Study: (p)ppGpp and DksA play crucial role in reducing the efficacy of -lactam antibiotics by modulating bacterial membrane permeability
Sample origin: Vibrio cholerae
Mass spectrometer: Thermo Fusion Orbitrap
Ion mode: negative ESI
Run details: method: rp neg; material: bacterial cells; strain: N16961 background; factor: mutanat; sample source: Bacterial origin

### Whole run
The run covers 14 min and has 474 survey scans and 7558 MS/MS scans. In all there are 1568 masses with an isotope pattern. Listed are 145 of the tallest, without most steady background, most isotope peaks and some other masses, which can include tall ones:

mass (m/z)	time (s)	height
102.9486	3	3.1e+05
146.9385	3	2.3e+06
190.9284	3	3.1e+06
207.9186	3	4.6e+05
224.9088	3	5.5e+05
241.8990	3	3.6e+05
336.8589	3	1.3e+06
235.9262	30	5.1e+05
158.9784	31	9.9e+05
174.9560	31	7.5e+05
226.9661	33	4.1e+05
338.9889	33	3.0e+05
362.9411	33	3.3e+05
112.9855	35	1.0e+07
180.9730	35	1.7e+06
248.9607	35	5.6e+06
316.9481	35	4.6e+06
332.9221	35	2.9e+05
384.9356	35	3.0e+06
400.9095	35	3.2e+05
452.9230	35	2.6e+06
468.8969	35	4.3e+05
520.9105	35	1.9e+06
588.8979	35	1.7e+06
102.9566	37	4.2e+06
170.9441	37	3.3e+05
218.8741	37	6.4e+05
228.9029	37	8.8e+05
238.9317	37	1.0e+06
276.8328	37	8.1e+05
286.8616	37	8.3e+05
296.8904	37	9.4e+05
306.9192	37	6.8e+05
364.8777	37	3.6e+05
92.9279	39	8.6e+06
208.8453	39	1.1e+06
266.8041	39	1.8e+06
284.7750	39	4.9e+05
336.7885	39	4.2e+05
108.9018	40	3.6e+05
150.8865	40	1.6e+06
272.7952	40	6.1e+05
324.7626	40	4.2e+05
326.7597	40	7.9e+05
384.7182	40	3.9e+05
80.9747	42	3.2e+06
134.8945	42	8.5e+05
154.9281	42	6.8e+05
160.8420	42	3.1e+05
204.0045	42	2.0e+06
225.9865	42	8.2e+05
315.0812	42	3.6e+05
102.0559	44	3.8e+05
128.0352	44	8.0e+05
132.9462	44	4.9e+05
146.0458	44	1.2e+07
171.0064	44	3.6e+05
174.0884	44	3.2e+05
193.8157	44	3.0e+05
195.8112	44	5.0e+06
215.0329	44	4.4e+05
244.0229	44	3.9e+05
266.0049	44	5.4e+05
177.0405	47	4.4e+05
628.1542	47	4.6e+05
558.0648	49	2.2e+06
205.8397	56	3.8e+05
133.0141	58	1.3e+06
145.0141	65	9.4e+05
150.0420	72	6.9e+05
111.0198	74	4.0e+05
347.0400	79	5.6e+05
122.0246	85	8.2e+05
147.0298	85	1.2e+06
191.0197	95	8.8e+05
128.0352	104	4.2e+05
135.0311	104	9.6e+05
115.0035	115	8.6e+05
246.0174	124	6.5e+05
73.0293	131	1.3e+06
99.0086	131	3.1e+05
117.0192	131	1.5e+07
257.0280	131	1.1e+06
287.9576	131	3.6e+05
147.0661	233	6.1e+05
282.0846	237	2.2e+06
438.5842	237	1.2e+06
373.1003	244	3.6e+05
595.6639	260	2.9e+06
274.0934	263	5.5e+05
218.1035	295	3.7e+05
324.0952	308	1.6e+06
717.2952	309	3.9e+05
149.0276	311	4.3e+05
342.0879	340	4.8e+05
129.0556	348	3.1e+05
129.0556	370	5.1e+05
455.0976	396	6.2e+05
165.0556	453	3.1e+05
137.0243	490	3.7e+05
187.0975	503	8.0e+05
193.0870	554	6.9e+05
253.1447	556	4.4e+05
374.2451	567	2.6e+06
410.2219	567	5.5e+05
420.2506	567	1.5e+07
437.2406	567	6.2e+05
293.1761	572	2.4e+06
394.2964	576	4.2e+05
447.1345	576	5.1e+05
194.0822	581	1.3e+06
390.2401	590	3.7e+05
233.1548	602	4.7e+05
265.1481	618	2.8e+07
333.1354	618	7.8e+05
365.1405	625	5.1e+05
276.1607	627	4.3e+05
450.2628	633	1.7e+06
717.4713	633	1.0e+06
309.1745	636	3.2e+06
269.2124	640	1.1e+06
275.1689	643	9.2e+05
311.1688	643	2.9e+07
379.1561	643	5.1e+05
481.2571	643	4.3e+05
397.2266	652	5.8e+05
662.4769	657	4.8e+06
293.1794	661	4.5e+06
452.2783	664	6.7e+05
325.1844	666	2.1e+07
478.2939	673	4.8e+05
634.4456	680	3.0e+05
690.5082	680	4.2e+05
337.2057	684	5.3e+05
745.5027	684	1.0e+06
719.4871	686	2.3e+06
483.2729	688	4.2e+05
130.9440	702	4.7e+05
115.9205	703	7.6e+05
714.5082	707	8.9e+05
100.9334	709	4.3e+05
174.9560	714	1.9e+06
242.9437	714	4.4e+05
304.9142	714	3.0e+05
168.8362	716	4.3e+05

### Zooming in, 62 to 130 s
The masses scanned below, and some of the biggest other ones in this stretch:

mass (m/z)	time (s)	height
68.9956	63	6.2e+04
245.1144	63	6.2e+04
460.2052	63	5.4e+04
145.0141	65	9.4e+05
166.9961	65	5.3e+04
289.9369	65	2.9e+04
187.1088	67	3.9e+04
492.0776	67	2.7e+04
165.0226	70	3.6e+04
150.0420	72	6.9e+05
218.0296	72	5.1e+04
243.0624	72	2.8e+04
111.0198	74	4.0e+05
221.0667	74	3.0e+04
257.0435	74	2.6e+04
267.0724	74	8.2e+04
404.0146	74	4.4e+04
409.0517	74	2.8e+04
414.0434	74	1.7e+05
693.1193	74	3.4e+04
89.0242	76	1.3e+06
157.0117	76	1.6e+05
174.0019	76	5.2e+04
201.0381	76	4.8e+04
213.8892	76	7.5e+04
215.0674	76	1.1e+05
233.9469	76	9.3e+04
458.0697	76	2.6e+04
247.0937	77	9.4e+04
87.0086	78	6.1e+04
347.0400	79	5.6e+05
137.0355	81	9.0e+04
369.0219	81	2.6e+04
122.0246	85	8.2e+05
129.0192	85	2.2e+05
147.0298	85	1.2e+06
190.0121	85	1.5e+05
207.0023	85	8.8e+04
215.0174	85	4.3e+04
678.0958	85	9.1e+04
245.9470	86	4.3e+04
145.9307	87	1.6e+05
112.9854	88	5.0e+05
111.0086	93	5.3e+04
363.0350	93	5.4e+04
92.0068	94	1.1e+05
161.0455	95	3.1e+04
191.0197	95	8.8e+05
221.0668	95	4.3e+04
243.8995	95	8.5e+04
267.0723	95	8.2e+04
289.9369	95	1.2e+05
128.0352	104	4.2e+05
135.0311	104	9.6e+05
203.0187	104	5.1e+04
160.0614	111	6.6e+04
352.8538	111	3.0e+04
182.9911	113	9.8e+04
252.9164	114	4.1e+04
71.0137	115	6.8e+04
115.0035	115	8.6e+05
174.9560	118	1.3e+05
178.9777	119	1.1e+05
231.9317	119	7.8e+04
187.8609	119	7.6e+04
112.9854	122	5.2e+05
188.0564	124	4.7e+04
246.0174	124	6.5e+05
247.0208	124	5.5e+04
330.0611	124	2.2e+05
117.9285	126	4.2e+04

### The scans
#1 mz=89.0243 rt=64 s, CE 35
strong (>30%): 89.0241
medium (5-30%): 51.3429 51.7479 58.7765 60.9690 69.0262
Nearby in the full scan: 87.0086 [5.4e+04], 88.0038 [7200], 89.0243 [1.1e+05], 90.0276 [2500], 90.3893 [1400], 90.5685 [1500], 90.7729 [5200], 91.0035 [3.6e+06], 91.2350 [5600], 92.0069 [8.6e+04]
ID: Tentative composition C3H5O3-. This scan alone may not settle the call.

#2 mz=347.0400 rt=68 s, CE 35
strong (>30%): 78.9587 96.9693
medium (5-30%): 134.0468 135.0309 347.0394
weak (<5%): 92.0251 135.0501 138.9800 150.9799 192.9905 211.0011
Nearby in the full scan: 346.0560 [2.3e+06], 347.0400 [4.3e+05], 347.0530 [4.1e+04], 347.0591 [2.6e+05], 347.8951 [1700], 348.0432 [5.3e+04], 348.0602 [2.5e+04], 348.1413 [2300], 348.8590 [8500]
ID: [M-H]- of Inosine-5'-monophosphate (C10H13N4O8P); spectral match. O=c1[nH]cnc2c1ncn2C1OC(COP(=O)(O)O)C(O)C1O Regioisomers cannot be ruled out by MS2. Compound class: Purine nucleotides.
Annotated peaks:
78.9587 O3P- metaphosphate
92.0251 C4H2N3-
96.9693 H2O4P- dihydrogen phosphate
135.0309 C5H3N4O-
138.9800 C2H4O5P-
150.9799 C3H4O5P-
192.9905 C5H6O6P-
211.0011 C5H8O7P-
347.0394 precursor

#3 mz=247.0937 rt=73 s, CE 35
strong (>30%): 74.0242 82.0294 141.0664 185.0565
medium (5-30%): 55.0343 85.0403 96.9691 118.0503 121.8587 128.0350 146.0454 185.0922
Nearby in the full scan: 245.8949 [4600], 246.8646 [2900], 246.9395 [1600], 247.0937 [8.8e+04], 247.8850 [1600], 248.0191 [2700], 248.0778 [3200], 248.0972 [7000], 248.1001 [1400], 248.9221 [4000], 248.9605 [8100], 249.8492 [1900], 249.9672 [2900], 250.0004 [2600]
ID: Glu-Thr, C9H16N2O6, [M-H]-, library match (level 2). SMILES CC(O)C(NC(=O)C(N)CCC(=O)O)C(=O)O No standard was run, so an isomer is possible. (Carboxylic acids and derivatives).
Annotated peaks:
74.0242 C2H4NO2- glycinate
82.0294 C4H4NO-
85.0403 C3H5N2O-
118.0503 C4H8NO3-
128.0350 C5H6NO3-
141.0664 C6H9N2O2-
146.0454 C5H8NO4-
185.0565 C7H9N2O4-
185.0922 C8H13N2O3-

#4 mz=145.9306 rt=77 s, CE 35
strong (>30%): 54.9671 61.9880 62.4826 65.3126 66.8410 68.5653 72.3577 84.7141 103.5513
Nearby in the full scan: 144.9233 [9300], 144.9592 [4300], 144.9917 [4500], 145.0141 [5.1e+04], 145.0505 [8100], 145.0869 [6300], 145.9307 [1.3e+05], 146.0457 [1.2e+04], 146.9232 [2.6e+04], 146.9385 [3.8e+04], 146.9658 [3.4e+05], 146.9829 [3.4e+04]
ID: Likely inorganic or metal-containing ion. This scan alone may not settle the call.

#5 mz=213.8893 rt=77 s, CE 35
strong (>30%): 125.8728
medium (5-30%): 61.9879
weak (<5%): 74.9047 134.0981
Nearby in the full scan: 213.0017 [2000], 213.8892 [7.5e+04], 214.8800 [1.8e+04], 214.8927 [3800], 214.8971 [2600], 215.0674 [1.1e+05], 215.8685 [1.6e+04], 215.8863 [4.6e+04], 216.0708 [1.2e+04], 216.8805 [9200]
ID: Likely inorganic or metal-containing ion.

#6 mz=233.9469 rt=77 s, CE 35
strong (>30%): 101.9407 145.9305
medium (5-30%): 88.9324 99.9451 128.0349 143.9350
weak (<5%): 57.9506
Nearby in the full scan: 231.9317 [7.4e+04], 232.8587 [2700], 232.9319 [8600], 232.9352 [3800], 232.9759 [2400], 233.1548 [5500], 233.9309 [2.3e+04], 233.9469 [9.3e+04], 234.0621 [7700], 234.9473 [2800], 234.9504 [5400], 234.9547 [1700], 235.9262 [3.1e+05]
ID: Likely inorganic or metal-containing ion.

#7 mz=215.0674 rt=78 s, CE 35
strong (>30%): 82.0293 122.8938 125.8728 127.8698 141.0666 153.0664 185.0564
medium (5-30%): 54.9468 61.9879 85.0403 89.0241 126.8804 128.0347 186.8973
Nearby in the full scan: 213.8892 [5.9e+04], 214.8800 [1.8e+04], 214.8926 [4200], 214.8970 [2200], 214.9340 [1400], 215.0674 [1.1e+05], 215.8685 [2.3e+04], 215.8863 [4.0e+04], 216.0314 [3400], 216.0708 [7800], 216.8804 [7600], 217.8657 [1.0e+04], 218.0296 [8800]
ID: The ion is C8H11N2O5-. Some main peaks are unassigned, so the spectrum may be mixed.

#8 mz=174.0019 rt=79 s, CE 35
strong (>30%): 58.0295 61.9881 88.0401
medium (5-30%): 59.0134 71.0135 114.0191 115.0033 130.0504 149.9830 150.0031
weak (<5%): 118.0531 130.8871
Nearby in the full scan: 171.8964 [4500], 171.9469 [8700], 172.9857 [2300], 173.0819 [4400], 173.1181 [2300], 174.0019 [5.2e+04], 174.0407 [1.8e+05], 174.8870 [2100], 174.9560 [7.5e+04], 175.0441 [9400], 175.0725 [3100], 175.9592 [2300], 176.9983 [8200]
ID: Formula: undetermined. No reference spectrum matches. The spectrum may be mixed.

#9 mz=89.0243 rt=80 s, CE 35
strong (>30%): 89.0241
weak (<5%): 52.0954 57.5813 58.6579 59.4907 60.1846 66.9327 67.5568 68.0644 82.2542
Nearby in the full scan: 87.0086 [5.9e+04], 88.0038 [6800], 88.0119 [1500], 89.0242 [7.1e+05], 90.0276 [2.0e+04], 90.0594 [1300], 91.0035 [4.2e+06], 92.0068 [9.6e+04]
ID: Tentative composition C3H5O3-. This scan alone may not settle the call.

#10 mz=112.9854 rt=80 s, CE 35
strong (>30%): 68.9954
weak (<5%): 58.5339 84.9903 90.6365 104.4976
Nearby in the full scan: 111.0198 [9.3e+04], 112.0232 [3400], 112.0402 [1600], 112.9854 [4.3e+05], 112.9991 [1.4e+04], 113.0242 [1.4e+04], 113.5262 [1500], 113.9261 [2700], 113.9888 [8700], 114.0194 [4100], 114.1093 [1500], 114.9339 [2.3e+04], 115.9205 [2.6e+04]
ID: [M-H]- of C2HF3O2, probably Trifluoroacetic acid, O=C(O)C(F)(F)F. Class: Carboxylic acids and derivatives.
Annotated peaks:
68.9954 CF3-
Candidates for C2HF3O2 [M-H]-, with the chance of each:
81% Trifluoroacetic acid, O=C(O)C(F)(F)F
19% something else

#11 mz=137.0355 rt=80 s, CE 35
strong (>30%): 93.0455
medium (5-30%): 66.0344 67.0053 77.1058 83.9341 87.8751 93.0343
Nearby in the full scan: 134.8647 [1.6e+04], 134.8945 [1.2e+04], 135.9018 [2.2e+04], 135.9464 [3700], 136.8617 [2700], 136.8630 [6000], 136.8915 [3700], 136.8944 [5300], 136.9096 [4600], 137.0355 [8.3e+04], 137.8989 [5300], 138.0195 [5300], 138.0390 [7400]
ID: Ion C6H5N2O2-, likely [M-H]- of C6H6N2O2; structure open.
Annotated peaks:
66.0344 C4H4N-
93.0455 C5H5N2-
Candidates for C6H6N2O2 [M-H]-, with the chance of each:
11% Urocanic acid, O=C(O)C=Cc1cnc[nH]1
8% 2-aminonicotinic acid, Nc1ncccc1C(=O)O
81% something else

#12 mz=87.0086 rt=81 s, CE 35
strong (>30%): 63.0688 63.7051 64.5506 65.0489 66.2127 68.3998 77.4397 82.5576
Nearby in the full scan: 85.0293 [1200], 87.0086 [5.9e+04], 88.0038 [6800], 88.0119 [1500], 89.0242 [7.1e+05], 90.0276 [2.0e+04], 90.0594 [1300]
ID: Tentative composition C3H3O3-. Another ion of the same compound would help confirm this. Some main peaks are unassigned, so the spectrum may be mixed.

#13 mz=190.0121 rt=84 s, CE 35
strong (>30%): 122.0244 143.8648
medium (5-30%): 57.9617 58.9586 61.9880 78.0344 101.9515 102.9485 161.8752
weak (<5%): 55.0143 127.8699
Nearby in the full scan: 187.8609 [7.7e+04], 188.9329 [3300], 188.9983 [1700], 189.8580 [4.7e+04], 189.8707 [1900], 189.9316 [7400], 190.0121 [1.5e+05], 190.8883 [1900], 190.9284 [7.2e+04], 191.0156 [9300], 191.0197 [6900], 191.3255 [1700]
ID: The ion is C7H5NNaO4-. Another ion of the same compound would help confirm this.
Annotated peaks:
78.0344 C5H4N-
122.0244 C6H4NO2-

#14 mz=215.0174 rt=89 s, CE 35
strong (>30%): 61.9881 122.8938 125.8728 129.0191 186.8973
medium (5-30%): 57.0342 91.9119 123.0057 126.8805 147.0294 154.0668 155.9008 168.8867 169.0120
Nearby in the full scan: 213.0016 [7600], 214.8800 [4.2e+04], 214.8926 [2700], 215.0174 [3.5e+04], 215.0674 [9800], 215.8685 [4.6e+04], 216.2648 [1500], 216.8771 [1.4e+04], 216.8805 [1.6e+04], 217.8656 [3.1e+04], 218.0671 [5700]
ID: The ion is C6H8NaO7-. Another ion of the same compound would help confirm this. Some main peaks are unassigned, so the spectrum may be mixed. The spectrum may be mixed.

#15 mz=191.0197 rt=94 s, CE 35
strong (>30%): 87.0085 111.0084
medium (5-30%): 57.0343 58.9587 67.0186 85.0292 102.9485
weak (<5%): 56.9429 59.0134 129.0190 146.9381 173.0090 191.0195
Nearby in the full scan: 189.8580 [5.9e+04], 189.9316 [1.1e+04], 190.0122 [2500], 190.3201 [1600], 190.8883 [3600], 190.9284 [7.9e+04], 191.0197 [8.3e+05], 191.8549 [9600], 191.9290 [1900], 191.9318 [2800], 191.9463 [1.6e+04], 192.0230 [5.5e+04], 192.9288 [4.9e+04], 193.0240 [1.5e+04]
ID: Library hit: Citric acid; C6H8O7; [M-H]-; O=C(O)CC(O)(CC(=O)O)C(=O)O. No standard was run, so an isomer is possible. Compound class: Organic acids and derivatives / Carboxylic acids and derivatives.
Annotated peaks:
57.0343 C3H5O-
59.0134 C2H3O2- acetate or sugar cross-ring ion
67.0186 C4H3O-
85.0292 C4H5O2-
87.0085 C3H3O3-
111.0084 C5H3O3-
129.0190 C5H5O4-
173.0090 C6H5O6-
191.0195 precursor

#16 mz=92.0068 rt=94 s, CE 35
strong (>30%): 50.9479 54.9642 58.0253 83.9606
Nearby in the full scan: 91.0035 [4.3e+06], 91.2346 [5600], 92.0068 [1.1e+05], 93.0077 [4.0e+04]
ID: Likely inorganic or metal-containing ion.

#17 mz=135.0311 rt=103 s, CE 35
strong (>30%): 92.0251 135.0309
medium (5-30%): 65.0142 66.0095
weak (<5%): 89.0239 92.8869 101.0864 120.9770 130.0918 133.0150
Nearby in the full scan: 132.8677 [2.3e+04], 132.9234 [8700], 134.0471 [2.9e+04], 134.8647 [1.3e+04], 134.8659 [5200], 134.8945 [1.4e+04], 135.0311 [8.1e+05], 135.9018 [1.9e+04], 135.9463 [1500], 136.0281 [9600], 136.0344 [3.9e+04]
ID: The ion is C5H3N4O-. Class: Imidazopyrimidines.
Annotated peaks:
65.0142 C3HN2-
92.0251 C4H2N3-
135.0309 precursor

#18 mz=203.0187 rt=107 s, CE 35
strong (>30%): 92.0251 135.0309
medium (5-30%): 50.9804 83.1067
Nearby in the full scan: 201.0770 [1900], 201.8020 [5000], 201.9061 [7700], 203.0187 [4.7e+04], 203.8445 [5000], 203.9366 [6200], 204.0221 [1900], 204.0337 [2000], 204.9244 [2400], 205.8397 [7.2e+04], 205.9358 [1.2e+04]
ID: Ion C6H4N4NaO3-, likely [M-H+HCOONa]- of C5H4N4O; structure open. Another ion of the same compound would help confirm this.
Annotated peaks:
92.0251 C4H2N3-
135.0309 C5H3N4O-

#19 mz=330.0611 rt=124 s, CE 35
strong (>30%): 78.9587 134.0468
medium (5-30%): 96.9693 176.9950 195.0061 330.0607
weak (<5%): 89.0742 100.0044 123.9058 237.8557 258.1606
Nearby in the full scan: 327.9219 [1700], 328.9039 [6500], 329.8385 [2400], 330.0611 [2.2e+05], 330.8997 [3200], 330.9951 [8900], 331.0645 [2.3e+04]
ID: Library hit: Deoxyadenosine monophosphate; C10H14N5O6P; [M-H]-; C1(COP(=O)(O)O)OC(n2cnc3c(N)ncnc32)CC1O.
Annotated peaks:
78.9587 O3P- metaphosphate
96.9693 H2O4P- dihydrogen phosphate
134.0468 C5H4N5- deprotonated adenine
176.9950 C5H6O5P-
195.0061 C5H8O6P-
330.0607 precursor

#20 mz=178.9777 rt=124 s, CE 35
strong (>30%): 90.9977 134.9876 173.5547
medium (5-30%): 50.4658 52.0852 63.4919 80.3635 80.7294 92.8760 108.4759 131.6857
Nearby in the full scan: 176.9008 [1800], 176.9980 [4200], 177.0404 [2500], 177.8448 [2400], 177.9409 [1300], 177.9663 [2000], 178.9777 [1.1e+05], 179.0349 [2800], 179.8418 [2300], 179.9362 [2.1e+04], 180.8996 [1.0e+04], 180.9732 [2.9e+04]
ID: Likely inorganic or metal-containing ion. This scan alone may not settle the call.

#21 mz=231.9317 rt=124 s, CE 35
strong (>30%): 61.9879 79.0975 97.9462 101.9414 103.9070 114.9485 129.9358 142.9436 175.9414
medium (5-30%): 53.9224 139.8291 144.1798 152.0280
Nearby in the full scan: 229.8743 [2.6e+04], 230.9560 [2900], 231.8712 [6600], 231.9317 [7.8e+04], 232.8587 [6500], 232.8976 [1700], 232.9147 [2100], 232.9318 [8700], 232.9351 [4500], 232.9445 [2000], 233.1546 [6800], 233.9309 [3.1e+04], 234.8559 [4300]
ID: Likely inorganic or metal-containing ion.

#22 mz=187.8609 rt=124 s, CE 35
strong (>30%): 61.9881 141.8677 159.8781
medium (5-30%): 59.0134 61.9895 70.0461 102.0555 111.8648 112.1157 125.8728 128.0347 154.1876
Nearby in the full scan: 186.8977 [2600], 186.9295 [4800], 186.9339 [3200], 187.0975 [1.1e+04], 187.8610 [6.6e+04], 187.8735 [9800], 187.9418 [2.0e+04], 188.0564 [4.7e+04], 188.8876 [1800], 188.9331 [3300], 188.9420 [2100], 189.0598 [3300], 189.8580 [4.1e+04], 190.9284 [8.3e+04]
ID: Likely inorganic or metal-containing ion. The spectrum may be mixed.

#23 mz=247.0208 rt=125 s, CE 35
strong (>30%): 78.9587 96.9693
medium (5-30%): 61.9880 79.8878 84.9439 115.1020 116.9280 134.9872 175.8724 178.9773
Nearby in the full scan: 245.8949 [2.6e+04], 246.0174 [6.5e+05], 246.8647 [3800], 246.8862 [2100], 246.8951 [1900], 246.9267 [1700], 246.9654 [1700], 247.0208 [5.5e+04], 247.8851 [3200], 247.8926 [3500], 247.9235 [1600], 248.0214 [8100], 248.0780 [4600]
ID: [M-H]- of C8H10NO6P, probably Pyridoxal 5'-phosphate, Cc1ncc(COP(=O)(O)O)c(C=O)c1O. What was isolated is the M+1 isotope of that ion.

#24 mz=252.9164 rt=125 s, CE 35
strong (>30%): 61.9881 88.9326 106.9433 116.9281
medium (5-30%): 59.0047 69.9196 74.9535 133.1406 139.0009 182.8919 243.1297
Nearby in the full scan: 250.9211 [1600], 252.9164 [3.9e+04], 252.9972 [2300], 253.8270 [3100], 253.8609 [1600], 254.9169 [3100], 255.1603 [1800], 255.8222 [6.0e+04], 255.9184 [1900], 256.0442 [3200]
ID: Likely inorganic or metal-containing ion.

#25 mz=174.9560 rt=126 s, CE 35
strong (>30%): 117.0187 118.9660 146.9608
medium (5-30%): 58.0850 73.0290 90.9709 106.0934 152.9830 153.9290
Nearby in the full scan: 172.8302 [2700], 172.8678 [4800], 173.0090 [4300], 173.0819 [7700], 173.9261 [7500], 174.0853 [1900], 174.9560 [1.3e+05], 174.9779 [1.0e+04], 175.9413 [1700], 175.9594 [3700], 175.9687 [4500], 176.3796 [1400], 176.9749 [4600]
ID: Probably not a sample metabolite as such: calcium adduct ion, CaC3H3O6-.

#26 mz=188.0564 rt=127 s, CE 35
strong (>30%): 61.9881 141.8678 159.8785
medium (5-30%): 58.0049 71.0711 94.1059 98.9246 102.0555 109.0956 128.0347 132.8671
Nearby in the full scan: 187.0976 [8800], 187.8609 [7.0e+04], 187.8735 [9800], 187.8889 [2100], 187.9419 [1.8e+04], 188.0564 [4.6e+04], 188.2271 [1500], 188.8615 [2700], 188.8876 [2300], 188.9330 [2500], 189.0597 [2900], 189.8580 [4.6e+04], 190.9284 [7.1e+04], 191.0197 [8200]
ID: The ion is C7H10NO5-. Some main peaks are unassigned, so the spectrum may be mixed. The spectrum may be mixed.

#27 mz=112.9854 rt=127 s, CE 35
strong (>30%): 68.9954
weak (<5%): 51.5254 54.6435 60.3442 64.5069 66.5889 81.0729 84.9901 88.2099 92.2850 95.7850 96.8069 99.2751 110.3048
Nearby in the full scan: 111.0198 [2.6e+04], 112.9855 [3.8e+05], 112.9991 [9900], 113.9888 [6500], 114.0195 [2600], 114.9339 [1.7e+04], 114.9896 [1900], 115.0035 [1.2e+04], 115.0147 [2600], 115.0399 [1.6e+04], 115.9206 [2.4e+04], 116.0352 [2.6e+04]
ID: Tentatively Trifluoroacetic acid, O=C(O)C(F)(F)F (C2HF3O2, [M-H]-). Class: Carboxylic acids and derivatives.
Annotated peaks:
68.9954 CF3-
84.9901 CF3O-
Candidates for C2HF3O2 [M-H]-, with the chance of each:
51% Trifluoroacetic acid, O=C(O)C(F)(F)F
49% something else

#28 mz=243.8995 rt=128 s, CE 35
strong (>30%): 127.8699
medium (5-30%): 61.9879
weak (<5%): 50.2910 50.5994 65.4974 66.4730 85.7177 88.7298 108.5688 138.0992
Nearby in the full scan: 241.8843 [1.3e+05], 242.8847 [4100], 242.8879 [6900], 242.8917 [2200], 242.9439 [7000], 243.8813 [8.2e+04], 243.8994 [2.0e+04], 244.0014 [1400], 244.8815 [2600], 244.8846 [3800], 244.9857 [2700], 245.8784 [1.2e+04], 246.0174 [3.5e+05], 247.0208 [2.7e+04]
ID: Likely inorganic or metal-containing ion. This scan alone may not settle the call. The spectrum may be mixed.

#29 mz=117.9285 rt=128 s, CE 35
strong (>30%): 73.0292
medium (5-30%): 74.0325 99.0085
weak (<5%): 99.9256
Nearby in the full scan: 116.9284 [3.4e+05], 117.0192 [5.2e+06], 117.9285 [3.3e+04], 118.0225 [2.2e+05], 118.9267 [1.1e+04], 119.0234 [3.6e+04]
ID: Likely inorganic or metal-containing ion. This scan alone may not settle the call. The spectrum may be mixed.

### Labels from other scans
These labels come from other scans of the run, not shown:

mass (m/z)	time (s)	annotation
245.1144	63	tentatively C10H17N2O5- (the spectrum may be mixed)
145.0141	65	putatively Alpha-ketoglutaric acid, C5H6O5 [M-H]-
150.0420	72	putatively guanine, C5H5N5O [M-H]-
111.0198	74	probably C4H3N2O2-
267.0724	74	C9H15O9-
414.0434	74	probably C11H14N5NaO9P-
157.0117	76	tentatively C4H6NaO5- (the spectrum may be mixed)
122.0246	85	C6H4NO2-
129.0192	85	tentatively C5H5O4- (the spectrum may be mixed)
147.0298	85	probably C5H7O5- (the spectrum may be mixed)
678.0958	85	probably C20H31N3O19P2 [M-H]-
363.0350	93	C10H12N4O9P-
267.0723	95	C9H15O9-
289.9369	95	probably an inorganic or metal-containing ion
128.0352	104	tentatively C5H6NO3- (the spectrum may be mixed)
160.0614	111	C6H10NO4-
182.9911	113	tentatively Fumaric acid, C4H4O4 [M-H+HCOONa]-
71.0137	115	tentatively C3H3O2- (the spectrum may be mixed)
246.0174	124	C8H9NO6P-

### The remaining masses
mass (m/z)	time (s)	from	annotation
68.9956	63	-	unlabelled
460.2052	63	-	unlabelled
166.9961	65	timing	probably [M+Na-2H]- of the molecule that gives 145.0141 (putatively Alpha-ketoglutaric acid)
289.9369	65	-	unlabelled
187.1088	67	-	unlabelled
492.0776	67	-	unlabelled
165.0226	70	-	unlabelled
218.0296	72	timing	probably [M-H+HCOONa]- of the molecule that gives 150.0420 (putatively guanine)
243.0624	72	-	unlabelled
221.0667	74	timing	probably [M-H]- of the molecule that gives 267.0724 (C8H14O7)
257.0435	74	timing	probably [M+Cl]- of the molecule that gives 267.0724 (C8H14O7)
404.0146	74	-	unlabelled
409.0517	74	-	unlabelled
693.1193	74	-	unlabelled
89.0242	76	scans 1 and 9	tentatively C3H5O3-
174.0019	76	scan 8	unlabelled
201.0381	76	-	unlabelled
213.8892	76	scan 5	probably an inorganic or metal-containing ion
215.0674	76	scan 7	probably C8H11N2O5- (the spectrum may be mixed)
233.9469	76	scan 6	probably an inorganic or metal-containing ion
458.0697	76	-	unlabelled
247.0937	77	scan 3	putatively Glu-Thr, C9H16N2O6 [M-H]-
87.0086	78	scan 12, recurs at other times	tentatively C3H3O3- (the spectrum may be mixed) (perhaps background, or a peak's tail)
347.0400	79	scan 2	putatively Inosine-5'-monophosphate, C10H13N4O8P [M-H]-
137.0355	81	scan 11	probably C6H6N2O2 [M-H]-
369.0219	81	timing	probably [M+Na-2H]- of the molecule that gives 347.0400 (putatively Inosine-5'-monophosphate)
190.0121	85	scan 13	probably C7H5NNaO4-
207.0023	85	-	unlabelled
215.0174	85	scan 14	probably C6H8NaO7- (the spectrum may be mixed)
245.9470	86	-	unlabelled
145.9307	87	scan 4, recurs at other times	probably an inorganic or metal-containing ion (perhaps background, or a peak's tail)
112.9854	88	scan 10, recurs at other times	likely Trifluoroacetic acid, C2HF3O2 [M-H]-, usually a lab contaminant (perhaps background, or a peak's tail)
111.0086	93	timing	probably an in-source fragment of the molecule that gives 191.0197 (putatively Citric acid)
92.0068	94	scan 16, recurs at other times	probably an inorganic or metal-containing ion (perhaps background, or a peak's tail)
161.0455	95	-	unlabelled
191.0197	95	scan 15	putatively Citric acid, C6H8O7 [M-H]-
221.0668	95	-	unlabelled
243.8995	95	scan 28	probably an inorganic or metal-containing ion
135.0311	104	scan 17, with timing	probably [M-H]- of the molecule that gives 203.0187 (C5H4N4O)
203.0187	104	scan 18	probably C5H4N4O [M-H+HCOONa]-
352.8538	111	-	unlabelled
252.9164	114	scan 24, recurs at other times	probably an inorganic or metal-containing ion (perhaps background, or a peak's tail)
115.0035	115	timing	probably [M-H]- of the molecule that gives 182.9911 (tentatively Fumaric acid)
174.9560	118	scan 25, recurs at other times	probably a calcium adduct ion (perhaps background, or a peak's tail)
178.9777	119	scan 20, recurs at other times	probably an inorganic or metal-containing ion (perhaps background, or a peak's tail)
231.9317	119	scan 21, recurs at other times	probably an inorganic or metal-containing ion (perhaps background, or a peak's tail)
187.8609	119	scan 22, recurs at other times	probably an inorganic or metal-containing ion (perhaps background, or a peak's tail)
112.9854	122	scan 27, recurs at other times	tentatively Trifluoroacetic acid, C2HF3O2 [M-H]-, usually a lab contaminant (perhaps background, or a peak's tail)
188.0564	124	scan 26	probably C7H10NO5- (the spectrum may be mixed)
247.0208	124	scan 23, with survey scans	probably an isotope peak of 246.0174
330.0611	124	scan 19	putatively Deoxyadenosine monophosphate, C10H14N5O6P [M-H]-
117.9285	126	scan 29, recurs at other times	probably an inorganic or metal-containing ion (perhaps background, or a peak's tail)

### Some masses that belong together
- At 65 s, 2 masses probably come from one molecule, putatively Alpha-ketoglutaric acid (C5H6O5): 145.0141 [M-H]- and 166.9961 [M+Na-2H]-.
- At 72 s, 2 masses probably come from one molecule, putatively guanine (C5H5N5O): 150.0420 [M-H]- and 218.0296 [M-H+HCOONa]-.
- At 74 s, 3 masses probably come from one molecule, C8H14O7: 267.0724 [M+HCOO]-, 221.0667 [M-H]- and 257.0435 [M+Cl]-.
- At 79 s, 2 masses probably come from one molecule, putatively Inosine-5'-monophosphate (C10H13N4O8P): 347.0400 [M-H]- and 369.0219 [M+Na-2H]-.
- At 95 s, 2 masses probably come from one molecule, putatively Citric acid (C6H8O7): 191.0197 [M-H]- and 111.0086 fragment.
- At 104 s, 2 masses probably come from one molecule, C5H4N4O: 203.0187 [M-H+HCOONa]- and 135.0311 [M-H]-.
- At 113 s, 2 masses probably come from one molecule, tentatively Fumaric acid (C4H4O4): 182.9911 [M-H+HCOONa]- and 115.0035 [M-H]-.